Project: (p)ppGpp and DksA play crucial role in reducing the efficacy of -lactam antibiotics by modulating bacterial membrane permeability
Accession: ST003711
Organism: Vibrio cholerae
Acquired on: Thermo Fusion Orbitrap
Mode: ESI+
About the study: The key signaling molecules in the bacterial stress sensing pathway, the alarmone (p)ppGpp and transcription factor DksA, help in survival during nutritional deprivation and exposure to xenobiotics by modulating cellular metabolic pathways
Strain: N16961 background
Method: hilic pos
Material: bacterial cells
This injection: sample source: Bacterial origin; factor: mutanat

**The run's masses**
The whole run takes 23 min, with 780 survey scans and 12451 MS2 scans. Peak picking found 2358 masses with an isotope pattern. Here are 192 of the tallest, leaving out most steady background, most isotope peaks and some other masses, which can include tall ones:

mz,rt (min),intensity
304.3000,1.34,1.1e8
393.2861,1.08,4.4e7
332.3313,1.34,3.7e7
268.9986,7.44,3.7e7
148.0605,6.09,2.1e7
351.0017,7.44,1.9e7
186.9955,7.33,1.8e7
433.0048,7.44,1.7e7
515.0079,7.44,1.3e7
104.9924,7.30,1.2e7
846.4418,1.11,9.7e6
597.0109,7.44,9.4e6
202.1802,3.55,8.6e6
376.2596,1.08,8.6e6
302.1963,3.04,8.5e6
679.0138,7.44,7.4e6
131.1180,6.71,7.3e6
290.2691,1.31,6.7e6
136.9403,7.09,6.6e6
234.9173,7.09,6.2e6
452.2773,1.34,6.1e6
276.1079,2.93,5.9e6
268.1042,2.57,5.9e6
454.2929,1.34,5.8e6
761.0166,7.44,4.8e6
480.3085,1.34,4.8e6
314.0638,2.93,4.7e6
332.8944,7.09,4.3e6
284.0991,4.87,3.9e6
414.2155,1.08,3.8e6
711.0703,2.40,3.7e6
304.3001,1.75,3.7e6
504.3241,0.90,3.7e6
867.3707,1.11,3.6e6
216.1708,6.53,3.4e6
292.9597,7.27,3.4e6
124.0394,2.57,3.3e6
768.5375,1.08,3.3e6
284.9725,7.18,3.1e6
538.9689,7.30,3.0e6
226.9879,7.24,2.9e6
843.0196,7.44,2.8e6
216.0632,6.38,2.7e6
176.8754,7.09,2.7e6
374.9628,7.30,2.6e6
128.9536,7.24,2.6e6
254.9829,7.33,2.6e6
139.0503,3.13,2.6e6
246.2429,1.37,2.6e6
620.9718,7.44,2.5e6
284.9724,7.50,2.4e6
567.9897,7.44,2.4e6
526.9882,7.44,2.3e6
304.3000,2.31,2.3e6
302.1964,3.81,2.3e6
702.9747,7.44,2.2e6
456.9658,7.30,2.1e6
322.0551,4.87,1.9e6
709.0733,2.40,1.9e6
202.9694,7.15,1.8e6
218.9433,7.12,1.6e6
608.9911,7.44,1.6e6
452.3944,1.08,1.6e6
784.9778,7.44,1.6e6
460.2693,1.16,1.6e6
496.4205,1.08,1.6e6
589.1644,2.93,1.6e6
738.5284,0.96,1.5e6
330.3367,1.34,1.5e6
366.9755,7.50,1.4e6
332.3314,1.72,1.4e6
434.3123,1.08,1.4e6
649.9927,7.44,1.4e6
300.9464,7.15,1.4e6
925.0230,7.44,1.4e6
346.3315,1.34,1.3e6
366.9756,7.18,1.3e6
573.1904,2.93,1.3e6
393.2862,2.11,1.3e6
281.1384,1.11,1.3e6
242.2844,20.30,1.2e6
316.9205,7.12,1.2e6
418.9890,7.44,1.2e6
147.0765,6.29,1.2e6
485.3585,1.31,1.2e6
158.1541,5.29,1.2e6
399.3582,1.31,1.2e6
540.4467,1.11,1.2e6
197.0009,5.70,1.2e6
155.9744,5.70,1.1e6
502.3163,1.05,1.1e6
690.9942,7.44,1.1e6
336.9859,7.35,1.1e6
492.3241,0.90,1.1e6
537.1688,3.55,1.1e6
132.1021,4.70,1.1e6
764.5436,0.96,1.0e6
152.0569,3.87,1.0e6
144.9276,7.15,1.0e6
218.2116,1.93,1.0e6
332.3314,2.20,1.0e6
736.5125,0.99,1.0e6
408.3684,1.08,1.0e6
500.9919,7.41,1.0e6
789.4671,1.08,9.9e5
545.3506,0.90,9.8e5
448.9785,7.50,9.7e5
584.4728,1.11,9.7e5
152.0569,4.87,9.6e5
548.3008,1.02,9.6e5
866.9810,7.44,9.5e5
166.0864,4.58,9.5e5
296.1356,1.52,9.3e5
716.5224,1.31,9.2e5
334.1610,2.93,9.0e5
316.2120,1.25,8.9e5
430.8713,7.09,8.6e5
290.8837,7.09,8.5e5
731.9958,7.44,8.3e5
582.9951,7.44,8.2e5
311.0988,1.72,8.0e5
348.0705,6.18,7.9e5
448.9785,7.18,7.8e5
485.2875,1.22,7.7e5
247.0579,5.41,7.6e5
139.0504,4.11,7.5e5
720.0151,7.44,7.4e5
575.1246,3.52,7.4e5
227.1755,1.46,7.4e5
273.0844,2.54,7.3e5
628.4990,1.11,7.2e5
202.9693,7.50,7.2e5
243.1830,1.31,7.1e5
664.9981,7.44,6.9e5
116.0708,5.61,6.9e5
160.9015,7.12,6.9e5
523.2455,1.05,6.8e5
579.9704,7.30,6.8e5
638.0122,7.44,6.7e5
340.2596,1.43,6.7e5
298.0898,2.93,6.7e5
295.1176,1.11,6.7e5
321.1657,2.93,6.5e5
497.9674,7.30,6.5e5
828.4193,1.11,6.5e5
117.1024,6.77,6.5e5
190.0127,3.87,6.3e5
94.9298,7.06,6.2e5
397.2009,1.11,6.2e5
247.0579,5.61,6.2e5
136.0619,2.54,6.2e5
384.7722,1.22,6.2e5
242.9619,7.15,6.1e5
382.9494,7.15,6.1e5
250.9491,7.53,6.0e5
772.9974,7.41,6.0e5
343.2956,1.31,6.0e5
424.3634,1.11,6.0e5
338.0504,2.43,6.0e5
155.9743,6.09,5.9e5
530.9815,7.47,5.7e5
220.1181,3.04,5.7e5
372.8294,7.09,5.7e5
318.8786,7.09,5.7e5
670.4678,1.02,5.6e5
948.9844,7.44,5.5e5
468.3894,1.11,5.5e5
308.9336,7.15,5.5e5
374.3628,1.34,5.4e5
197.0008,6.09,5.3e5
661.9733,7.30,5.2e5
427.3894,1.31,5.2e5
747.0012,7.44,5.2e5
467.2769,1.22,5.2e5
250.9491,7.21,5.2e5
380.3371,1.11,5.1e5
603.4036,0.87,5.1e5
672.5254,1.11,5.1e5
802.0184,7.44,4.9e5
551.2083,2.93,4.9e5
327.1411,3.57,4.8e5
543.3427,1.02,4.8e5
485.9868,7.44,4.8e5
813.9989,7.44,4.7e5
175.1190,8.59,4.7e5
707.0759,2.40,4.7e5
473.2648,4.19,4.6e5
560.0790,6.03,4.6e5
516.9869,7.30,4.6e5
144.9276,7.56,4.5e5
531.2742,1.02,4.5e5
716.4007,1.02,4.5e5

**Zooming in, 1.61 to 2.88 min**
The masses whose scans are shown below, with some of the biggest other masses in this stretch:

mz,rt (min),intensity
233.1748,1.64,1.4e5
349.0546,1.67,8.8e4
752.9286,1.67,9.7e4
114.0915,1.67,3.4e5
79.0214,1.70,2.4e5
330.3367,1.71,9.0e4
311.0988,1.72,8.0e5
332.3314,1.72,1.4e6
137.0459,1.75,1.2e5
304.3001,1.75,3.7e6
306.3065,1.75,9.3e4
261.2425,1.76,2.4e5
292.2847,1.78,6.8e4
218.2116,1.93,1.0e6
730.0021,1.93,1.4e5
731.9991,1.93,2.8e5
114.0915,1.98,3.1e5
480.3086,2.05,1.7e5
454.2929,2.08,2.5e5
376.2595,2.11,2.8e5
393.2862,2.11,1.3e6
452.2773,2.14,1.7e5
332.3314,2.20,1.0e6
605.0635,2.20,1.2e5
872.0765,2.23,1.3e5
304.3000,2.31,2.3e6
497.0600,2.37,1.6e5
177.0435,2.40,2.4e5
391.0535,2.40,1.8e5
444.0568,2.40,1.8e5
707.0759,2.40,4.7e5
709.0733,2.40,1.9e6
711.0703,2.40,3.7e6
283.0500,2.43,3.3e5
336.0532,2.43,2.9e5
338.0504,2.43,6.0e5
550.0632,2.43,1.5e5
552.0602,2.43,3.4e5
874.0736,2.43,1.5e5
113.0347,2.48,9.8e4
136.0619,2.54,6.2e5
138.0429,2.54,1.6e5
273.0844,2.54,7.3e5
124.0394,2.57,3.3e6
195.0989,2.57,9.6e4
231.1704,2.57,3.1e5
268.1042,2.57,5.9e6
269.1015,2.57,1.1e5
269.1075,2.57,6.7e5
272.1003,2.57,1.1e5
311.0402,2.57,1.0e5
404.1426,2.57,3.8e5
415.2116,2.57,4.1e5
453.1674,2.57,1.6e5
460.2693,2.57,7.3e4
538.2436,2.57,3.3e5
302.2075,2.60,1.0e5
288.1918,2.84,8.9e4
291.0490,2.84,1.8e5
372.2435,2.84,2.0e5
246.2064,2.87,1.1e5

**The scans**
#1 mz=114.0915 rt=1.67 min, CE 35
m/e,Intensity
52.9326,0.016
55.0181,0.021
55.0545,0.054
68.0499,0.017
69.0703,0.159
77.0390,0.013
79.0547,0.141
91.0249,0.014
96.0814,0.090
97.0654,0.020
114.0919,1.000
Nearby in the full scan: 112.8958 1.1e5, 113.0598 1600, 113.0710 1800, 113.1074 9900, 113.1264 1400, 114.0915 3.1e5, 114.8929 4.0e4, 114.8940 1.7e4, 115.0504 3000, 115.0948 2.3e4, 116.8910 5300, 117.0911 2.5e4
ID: The ion is C6H12NO+.
Fragment ions: m/z 114.0919 C6H12NO+ precursor; m/z 97.0654 C6H9O+; m/z 96.0814 C6H10N+; m/z 79.0547 C6H7+; m/z 69.0703 C5H9+; m/z 68.0499 C4H6N+; m/z 55.0545 C4H7+; m/z 55.0181 C3H3O+

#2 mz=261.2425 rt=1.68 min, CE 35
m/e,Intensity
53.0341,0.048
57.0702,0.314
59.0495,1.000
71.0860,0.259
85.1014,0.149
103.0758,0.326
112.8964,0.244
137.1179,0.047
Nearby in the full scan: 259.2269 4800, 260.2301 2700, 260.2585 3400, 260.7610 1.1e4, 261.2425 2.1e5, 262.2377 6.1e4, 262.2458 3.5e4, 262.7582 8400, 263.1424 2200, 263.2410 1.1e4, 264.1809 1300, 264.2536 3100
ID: Likely formula C15H32O3 ([M+H]+, ion C15H33O3+). Class: Organooxygen compounds.
Possible structures for C15H32O3 [M+H]+ (probability): 1-[2-(2-methoxyethoxy)ethoxy]decane, CCCCCCCCCCOCCOCCOC (0.45); something else (0.55)
Fragment ions: m/z 103.0758 C5H11O2+; m/z 85.1014 C6H13+; m/z 71.0860 C5H11+; m/z 59.0495 C3H7O+; m/z 57.0702 C4H9+

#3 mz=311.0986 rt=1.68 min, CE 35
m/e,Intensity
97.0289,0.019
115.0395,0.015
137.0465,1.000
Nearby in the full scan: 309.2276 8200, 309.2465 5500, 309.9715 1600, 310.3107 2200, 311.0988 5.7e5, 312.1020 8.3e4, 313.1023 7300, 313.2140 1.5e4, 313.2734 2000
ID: Likely formula C12H14N4O6 ([M+H]+, ion C12H15N4O6+). Class: Purine nucleosides.
Possible structures for C12H14N4O6 [M+H]+ (probability): CC(=O)OCC1OC(n2cnc3c(=O)[nH]cnc32)C(O)C1O (0.28); something else (0.72)
Fragment ions: m/z 137.0465 C5H5N4O+

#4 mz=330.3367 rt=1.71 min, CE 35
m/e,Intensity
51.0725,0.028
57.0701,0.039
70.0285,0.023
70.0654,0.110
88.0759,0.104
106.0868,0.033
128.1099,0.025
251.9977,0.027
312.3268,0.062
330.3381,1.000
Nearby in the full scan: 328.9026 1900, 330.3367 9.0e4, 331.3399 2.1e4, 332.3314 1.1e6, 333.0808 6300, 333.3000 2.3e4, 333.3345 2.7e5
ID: The ion is C20H44NO2+.
Fragment ions: m/z 330.3381 C20H44NO2+ precursor; m/z 312.3268 C20H42NO+; m/z 57.0701 C4H9+

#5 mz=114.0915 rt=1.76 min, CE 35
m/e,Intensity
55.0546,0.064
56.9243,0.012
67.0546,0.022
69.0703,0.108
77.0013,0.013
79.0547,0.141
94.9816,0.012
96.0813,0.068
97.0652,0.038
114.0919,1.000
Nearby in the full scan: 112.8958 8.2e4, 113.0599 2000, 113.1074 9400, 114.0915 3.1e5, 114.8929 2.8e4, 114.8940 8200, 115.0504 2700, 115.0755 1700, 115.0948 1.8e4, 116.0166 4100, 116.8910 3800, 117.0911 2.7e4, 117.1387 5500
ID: The ion is C6H12NO+.
Fragment ions: m/z 114.0919 C6H12NO+ precursor; m/z 97.0652 C6H9O+; m/z 96.0813 C6H10N+; m/z 79.0547 C6H7+; m/z 69.0703 C5H9+; m/z 67.0546 C5H7+; m/z 55.0546 C4H7+

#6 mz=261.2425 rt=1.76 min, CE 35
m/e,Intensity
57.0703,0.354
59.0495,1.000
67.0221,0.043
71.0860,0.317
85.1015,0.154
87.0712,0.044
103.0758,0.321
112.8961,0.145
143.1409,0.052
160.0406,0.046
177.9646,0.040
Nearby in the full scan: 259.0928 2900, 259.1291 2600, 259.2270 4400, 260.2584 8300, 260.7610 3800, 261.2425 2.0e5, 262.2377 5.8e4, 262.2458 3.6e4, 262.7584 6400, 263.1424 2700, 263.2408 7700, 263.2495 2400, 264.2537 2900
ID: Likely formula C15H32O3 ([M+H]+, ion C15H33O3+). Class: Organooxygen compounds.
Possible structures for C15H32O3 [M+H]+ (probability): 1-[2-(2-methoxyethoxy)ethoxy]decane, CCCCCCCCCCOCCOCCOC (0.45); something else (0.55)
Fragment ions: m/z 103.0758 C5H11O2+; m/z 85.1015 C6H13+; m/z 71.0860 C5H11+; m/z 59.0495 C3H7O+; m/z 57.0703 C4H9+

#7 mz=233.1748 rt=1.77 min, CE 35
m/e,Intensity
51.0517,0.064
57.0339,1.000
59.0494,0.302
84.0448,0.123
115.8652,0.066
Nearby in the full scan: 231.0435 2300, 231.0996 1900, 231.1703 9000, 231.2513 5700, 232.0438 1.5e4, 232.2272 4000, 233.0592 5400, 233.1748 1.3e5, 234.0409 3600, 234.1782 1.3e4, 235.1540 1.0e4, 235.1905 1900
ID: The ion is C12H25O4+.
Possible structures (probability): CC=COC(C)COCC(C)OCC(C)O as [M+H]+ (in silico) (0.07); Tetrapropylene glycol, CC(O)COC(C)COC(C)COC(C)CO as [M+H-H2O]+ (0.05); CC=COCC(C)OCC(C)OCC(C)O as [M+H]+ (0.04); something else (0.84)
Fragment ions: m/z 59.0494 C3H7O+; m/z 57.0339 C3H5O+

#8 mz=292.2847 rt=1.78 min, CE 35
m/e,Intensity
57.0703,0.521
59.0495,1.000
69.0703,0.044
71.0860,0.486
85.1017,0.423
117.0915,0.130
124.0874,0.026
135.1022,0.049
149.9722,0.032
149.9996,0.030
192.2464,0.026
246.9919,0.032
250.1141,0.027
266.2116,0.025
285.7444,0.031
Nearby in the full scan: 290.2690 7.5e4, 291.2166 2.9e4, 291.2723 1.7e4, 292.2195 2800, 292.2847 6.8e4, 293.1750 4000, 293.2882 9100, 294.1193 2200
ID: Likely formula C16H34O3 ([M+NH4]+, ion C16H38NO3+).
Fragment ions: m/z 135.1022 C6H15O3+; m/z 117.0915 C6H13O2+; m/z 85.1017 C6H13+; m/z 71.0860 C5H11+; m/z 69.0703 C5H9+; m/z 59.0495 C3H7O+; m/z 57.0703 C4H9+

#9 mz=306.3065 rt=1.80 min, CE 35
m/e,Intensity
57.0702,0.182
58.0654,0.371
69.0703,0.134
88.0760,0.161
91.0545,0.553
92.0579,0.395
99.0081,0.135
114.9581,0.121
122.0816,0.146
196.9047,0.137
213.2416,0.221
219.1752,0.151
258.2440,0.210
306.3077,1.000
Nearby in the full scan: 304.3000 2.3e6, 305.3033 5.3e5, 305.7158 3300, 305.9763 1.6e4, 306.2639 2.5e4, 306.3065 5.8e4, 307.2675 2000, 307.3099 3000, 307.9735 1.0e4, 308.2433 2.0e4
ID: Unassigned.

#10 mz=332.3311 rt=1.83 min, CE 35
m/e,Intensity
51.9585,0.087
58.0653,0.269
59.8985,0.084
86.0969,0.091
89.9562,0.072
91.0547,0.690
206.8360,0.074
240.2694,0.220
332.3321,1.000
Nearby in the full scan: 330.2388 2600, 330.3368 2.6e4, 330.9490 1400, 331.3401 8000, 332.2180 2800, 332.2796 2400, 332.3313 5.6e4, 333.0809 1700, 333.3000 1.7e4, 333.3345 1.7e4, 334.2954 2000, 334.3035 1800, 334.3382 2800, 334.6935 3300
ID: [M]+ of C23H42N: Benzyl-dimethyl-tetradecylammonium, CCCCCCCCCCCCCC[N+](C)(C)Cc1ccccc1, or an isomer much like it. Class: Benzene and substituted derivatives.
Fragment ions: m/z 332.3321 C23H42N+ precursor; m/z 240.2694 C16H34N+; m/z 91.0547 C7H7+; m/z 86.0969 C5H12N+; m/z 58.0653 C3H8N+

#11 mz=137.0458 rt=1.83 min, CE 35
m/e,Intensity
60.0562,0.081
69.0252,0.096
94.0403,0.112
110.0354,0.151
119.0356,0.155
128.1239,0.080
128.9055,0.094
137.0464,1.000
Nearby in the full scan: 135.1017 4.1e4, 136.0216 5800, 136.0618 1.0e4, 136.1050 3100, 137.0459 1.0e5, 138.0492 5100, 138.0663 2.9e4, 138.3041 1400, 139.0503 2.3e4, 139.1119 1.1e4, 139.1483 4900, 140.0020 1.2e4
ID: The ion is C5H5N4O+.
Fragment ions: m/z 137.0464 C5H5N4O+ precursor; m/z 119.0356 C5H3N4+; m/z 110.0354 C4H4N3O+; m/z 94.0403 C4H4N3+

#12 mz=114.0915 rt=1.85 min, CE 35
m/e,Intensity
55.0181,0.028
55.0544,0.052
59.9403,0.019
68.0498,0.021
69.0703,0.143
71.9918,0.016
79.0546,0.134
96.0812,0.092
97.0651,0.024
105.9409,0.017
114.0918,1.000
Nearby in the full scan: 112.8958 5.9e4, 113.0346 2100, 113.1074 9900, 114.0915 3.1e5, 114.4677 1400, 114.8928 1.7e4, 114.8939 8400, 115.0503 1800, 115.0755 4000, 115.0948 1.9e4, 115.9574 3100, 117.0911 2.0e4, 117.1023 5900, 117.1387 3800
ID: The ion is C6H12NO+.
Fragment ions: m/z 114.0918 C6H12NO+ precursor; m/z 97.0651 C6H9O+; m/z 96.0812 C6H10N+; m/z 79.0546 C6H7+; m/z 69.0703 C5H9+; m/z 68.0498 C4H6N+; m/z 55.0544 C4H7+; m/z 55.0181 C3H3O+

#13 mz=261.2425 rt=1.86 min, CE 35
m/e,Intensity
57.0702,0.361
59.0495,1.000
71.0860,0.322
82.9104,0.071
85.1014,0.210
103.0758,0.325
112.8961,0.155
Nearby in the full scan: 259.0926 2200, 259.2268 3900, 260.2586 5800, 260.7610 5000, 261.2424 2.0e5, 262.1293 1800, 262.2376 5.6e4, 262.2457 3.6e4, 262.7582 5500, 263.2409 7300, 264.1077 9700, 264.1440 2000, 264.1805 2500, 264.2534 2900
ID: Likely formula C15H32O3 ([M+H]+, ion C15H33O3+).
Possible structures for C15H32O3 [M+H]+ (probability): 1-[2-(2-methoxyethoxy)ethoxy]decane, CCCCCCCCCCOCCOCCOC (0.45); something else (0.55)
Fragment ions: m/z 103.0758 C5H11O2+; m/z 85.1014 C6H13+; m/z 71.0860 C5H11+; m/z 59.0495 C3H7O+; m/z 57.0702 C4H9+

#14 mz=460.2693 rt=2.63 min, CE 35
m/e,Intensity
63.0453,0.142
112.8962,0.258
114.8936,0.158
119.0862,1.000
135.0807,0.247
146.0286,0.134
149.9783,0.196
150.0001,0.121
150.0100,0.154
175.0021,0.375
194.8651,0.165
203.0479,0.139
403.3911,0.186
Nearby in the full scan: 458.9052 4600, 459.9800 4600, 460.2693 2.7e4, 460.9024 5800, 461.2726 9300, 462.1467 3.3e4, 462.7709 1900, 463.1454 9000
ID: Unknown.

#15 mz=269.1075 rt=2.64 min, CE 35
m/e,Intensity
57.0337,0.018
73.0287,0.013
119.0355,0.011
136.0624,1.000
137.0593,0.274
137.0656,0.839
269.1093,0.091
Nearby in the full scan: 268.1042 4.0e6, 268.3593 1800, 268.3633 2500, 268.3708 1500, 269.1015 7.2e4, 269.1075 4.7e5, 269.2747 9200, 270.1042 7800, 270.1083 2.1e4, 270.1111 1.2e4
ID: Likely Adenosine, Nc1ncnc2c1ncn2C1OC(CO)C(O)C1O (C10H13N5O4, [M+H]+). What was isolated is the M+1 isotope of that ion.

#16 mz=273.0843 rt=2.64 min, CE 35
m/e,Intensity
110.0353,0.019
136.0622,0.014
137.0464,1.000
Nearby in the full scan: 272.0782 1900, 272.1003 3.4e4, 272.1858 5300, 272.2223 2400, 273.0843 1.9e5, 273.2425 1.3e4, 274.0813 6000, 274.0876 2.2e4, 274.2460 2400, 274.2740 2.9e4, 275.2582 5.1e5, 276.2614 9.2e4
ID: Best ion formula, uncertain: C10H9N8O2+.
Fragment ions: m/z 137.0464 C5H5N4O+

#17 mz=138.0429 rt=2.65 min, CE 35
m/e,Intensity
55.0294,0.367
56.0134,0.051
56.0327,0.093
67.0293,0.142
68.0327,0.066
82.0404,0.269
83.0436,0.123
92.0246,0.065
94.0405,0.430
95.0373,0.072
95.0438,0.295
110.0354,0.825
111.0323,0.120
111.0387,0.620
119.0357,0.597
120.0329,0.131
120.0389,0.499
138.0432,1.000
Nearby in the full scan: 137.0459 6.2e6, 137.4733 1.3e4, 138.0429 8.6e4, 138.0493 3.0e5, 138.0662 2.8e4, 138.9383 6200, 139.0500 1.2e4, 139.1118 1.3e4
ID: Unassigned. The spectrum may be mixed.

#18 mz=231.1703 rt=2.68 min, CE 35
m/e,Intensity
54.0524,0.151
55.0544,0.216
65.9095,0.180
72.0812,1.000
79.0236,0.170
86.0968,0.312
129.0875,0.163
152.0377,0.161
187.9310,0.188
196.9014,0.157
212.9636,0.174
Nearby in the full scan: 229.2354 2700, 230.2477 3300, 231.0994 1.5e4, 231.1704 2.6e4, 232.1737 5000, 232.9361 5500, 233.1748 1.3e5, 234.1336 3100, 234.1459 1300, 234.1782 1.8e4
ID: Likely formula C11H22N2O3 ([M+H]+, ion C11H23N2O3+). Class: Carboxylic acids and derivatives.
Possible structures for C11H22N2O3 [M+H]+ (probability): Valylleucine, CC(C)CC(NC(=O)C(N)C(C)C)C(=O)O (0.20); ValylIsoleucine, CCC(C)C(NC(=O)C(N)C(C)C)C(=O)O (0.06); something else (0.74)
Fragment ions: m/z 86.0968 C5H12N+; m/z 72.0812 C4H10N+; m/z 55.0544 C4H7+

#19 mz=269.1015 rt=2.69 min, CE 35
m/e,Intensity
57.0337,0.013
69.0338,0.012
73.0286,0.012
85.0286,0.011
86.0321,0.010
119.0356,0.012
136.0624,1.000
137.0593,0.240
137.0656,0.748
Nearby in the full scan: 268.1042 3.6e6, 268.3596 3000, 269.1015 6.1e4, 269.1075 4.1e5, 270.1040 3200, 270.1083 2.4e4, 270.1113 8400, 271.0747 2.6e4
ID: Not annotated. The spectrum may be mixed.

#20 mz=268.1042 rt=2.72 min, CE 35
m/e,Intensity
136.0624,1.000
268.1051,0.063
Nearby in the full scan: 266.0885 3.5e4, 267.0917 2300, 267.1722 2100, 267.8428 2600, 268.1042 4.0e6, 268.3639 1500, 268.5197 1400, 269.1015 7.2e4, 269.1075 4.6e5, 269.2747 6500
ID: Likely Adenosine, Nc1ncnc2c1ncn2C1OC(CO)C(O)C1O (C10H13N5O4, [M+H]+). This scan alone may not settle the call.
Possible structures for C10H13N5O4 [M+H]+ (probability): Adenosine, Nc1ncnc2c1ncn2C1OC(CO)C(O)C1O (0.73); something else (0.27)
Fragment ions: m/z 268.1051 C10H14N5O4+ precursor; m/z 136.0624 C5H6N5+ protonated adenine

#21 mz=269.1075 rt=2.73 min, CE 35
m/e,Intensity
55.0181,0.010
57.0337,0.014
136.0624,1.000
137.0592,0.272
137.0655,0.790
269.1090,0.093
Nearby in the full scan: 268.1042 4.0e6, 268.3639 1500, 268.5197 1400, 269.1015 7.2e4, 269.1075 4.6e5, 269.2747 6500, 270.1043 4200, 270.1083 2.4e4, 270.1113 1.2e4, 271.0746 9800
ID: Likely Adenosine, Nc1ncnc2c1ncn2C1OC(CO)C(O)C1O (C10H13N5O4, [M+H]+). What was isolated is the M+1 isotope of that ion.

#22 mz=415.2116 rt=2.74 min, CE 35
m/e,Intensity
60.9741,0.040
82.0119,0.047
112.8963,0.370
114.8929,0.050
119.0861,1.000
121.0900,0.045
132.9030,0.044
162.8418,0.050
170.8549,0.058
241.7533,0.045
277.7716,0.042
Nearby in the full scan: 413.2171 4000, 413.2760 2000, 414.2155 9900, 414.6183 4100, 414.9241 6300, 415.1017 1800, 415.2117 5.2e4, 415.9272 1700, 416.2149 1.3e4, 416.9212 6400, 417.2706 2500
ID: Best ion formula, uncertain: C24H31O6+. This scan alone may not settle the call.
Possible structures (probability): CCc1ccc(C2OC3COC(c4ccc(CC)cc4)OC3C(C(O)CO)O2)cc1 as [M+H]+ (0.17); Schizandrin, COc1cc2c(c(OC)c1OC)-c1c(cc(OC)c(OC)c1OC)CC(C)(O)C(C)C2 as [M+H-H2O]+ (0.15); Dimethyldibenzylidene sorbitol, Cc1ccc(C2OC3COC(c4ccc(C)c(C)c4)OC3C(C(O)CO)O2)cc1C as [M+H]+ (0.11); something else (0.57)
Fragment ions: m/z 119.0861 C9H11+

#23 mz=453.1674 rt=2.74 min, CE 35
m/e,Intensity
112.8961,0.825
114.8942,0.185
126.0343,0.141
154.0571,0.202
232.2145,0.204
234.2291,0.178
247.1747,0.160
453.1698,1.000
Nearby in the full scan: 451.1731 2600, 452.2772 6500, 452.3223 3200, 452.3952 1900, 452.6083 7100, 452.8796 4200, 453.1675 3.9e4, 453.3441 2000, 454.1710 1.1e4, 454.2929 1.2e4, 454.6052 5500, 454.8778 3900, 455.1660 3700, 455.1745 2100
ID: Best ion formula, uncertain: C24H30KO6+. Another ion of the same compound would help confirm this. Much of the strong signal is not assigned to this ion.

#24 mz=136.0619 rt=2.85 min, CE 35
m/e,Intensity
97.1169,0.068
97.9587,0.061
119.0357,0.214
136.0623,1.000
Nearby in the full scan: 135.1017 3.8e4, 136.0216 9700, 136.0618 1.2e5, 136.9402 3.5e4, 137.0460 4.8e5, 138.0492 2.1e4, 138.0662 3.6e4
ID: Comes out with scan 20, which has this ion among its fragments, so it may be a piece broken off in the ion source. From this scan alone: The ion is C5H6N5+.
Fragment ions: m/z 136.0623 C5H6N5+ precursor; m/z 119.0357 C5H3N4+

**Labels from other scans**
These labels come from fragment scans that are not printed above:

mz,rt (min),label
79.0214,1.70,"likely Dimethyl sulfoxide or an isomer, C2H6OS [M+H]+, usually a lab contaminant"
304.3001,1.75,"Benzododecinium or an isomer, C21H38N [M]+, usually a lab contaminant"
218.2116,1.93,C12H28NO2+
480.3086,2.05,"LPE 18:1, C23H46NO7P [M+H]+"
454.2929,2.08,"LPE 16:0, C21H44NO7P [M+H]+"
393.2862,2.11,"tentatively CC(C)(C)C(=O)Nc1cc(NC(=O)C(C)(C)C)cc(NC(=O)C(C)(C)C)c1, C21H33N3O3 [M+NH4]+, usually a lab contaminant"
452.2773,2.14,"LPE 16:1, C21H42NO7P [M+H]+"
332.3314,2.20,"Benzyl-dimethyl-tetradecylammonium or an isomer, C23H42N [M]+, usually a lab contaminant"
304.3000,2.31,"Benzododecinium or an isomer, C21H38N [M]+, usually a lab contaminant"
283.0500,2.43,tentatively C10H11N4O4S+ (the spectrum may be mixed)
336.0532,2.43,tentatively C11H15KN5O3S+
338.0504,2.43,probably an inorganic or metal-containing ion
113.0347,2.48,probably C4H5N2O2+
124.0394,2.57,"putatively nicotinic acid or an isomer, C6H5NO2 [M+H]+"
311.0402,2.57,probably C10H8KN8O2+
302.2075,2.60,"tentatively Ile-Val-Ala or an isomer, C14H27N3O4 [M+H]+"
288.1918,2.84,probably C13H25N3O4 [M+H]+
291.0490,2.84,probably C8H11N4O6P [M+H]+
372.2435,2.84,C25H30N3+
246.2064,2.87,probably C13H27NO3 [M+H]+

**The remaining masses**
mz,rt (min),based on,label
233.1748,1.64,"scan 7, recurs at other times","C12H25O4+ (perhaps background, or a peak's tail)"
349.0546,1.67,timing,probably [M+K]+ of the molecule that gives 311.0988 (C12H14N4O6)
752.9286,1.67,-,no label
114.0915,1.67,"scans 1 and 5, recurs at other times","C6H12NO+ (perhaps background, or a peak's tail)"
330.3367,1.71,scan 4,C20H44NO2+
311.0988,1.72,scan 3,probably C12H14N4O6 [M+H]+
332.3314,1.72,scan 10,"Benzyl-dimethyl-tetradecylammonium or an isomer, C23H42N [M]+, usually a lab contaminant"
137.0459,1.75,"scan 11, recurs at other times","C5H5N4O+ (perhaps background, or a peak's tail)"
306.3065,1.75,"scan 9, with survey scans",probably an isotope peak of 304.3001
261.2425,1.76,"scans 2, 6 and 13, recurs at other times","probably C15H32O3 [M+H]+ (perhaps background, or a peak's tail)"
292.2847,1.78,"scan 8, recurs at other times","probably C16H34O3 [M+NH4]+ (perhaps background, or a peak's tail)"
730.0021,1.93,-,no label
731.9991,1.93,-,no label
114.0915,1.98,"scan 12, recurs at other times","C6H12NO+ (perhaps background, or a peak's tail)"
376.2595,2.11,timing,"probably [M+H]+ of the molecule that gives 393.2862 (C21H33N3O3), usually a lab contaminant"
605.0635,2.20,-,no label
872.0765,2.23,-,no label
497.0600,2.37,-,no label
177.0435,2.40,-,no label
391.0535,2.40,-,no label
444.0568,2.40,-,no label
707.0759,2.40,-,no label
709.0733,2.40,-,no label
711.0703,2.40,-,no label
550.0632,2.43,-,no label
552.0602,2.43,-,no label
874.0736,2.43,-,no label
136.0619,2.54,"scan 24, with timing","C5H6N5+, probably an in-source fragment of the molecule that gives 268.1042 (likely Adenosine)"
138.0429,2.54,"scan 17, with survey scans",probably an isotope peak of 137.0459
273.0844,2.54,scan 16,tentatively C10H9N8O2+
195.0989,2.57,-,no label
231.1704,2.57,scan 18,probably C11H22N2O3 [M+H]+
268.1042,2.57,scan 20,"likely Adenosine, C10H13N5O4 [M+H]+"
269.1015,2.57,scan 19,no label
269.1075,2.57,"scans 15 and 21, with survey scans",probably an isotope peak of 268.1042
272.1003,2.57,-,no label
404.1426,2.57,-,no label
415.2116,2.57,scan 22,tentatively C24H31O6+
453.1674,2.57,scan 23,tentatively C24H30KO6+ (the spectrum may be mixed)
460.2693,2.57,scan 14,no label
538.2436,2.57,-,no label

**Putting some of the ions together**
- At 1.72 min, 2 masses probably come from one molecule, C12H14N4O6: 311.0988 [M+H]+ and 349.0546 [M+K]+.
- At 2.11 min, 2 masses probably come from one molecule, tentatively CC(C)(C)C(=O)Nc1cc(NC(=O)C(C)(C)C)cc(NC(=O)C(C)(C)C)c1 (C21H33N3O3), usually a lab contaminant: 393.2862 [M+NH4]+ and 376.2595 [M+H]+.
- At 2.57 min, 2 masses probably come from one molecule, likely Adenosine (C10H13N5O4): 268.1042 [M+H]+ and 136.0619 fragment.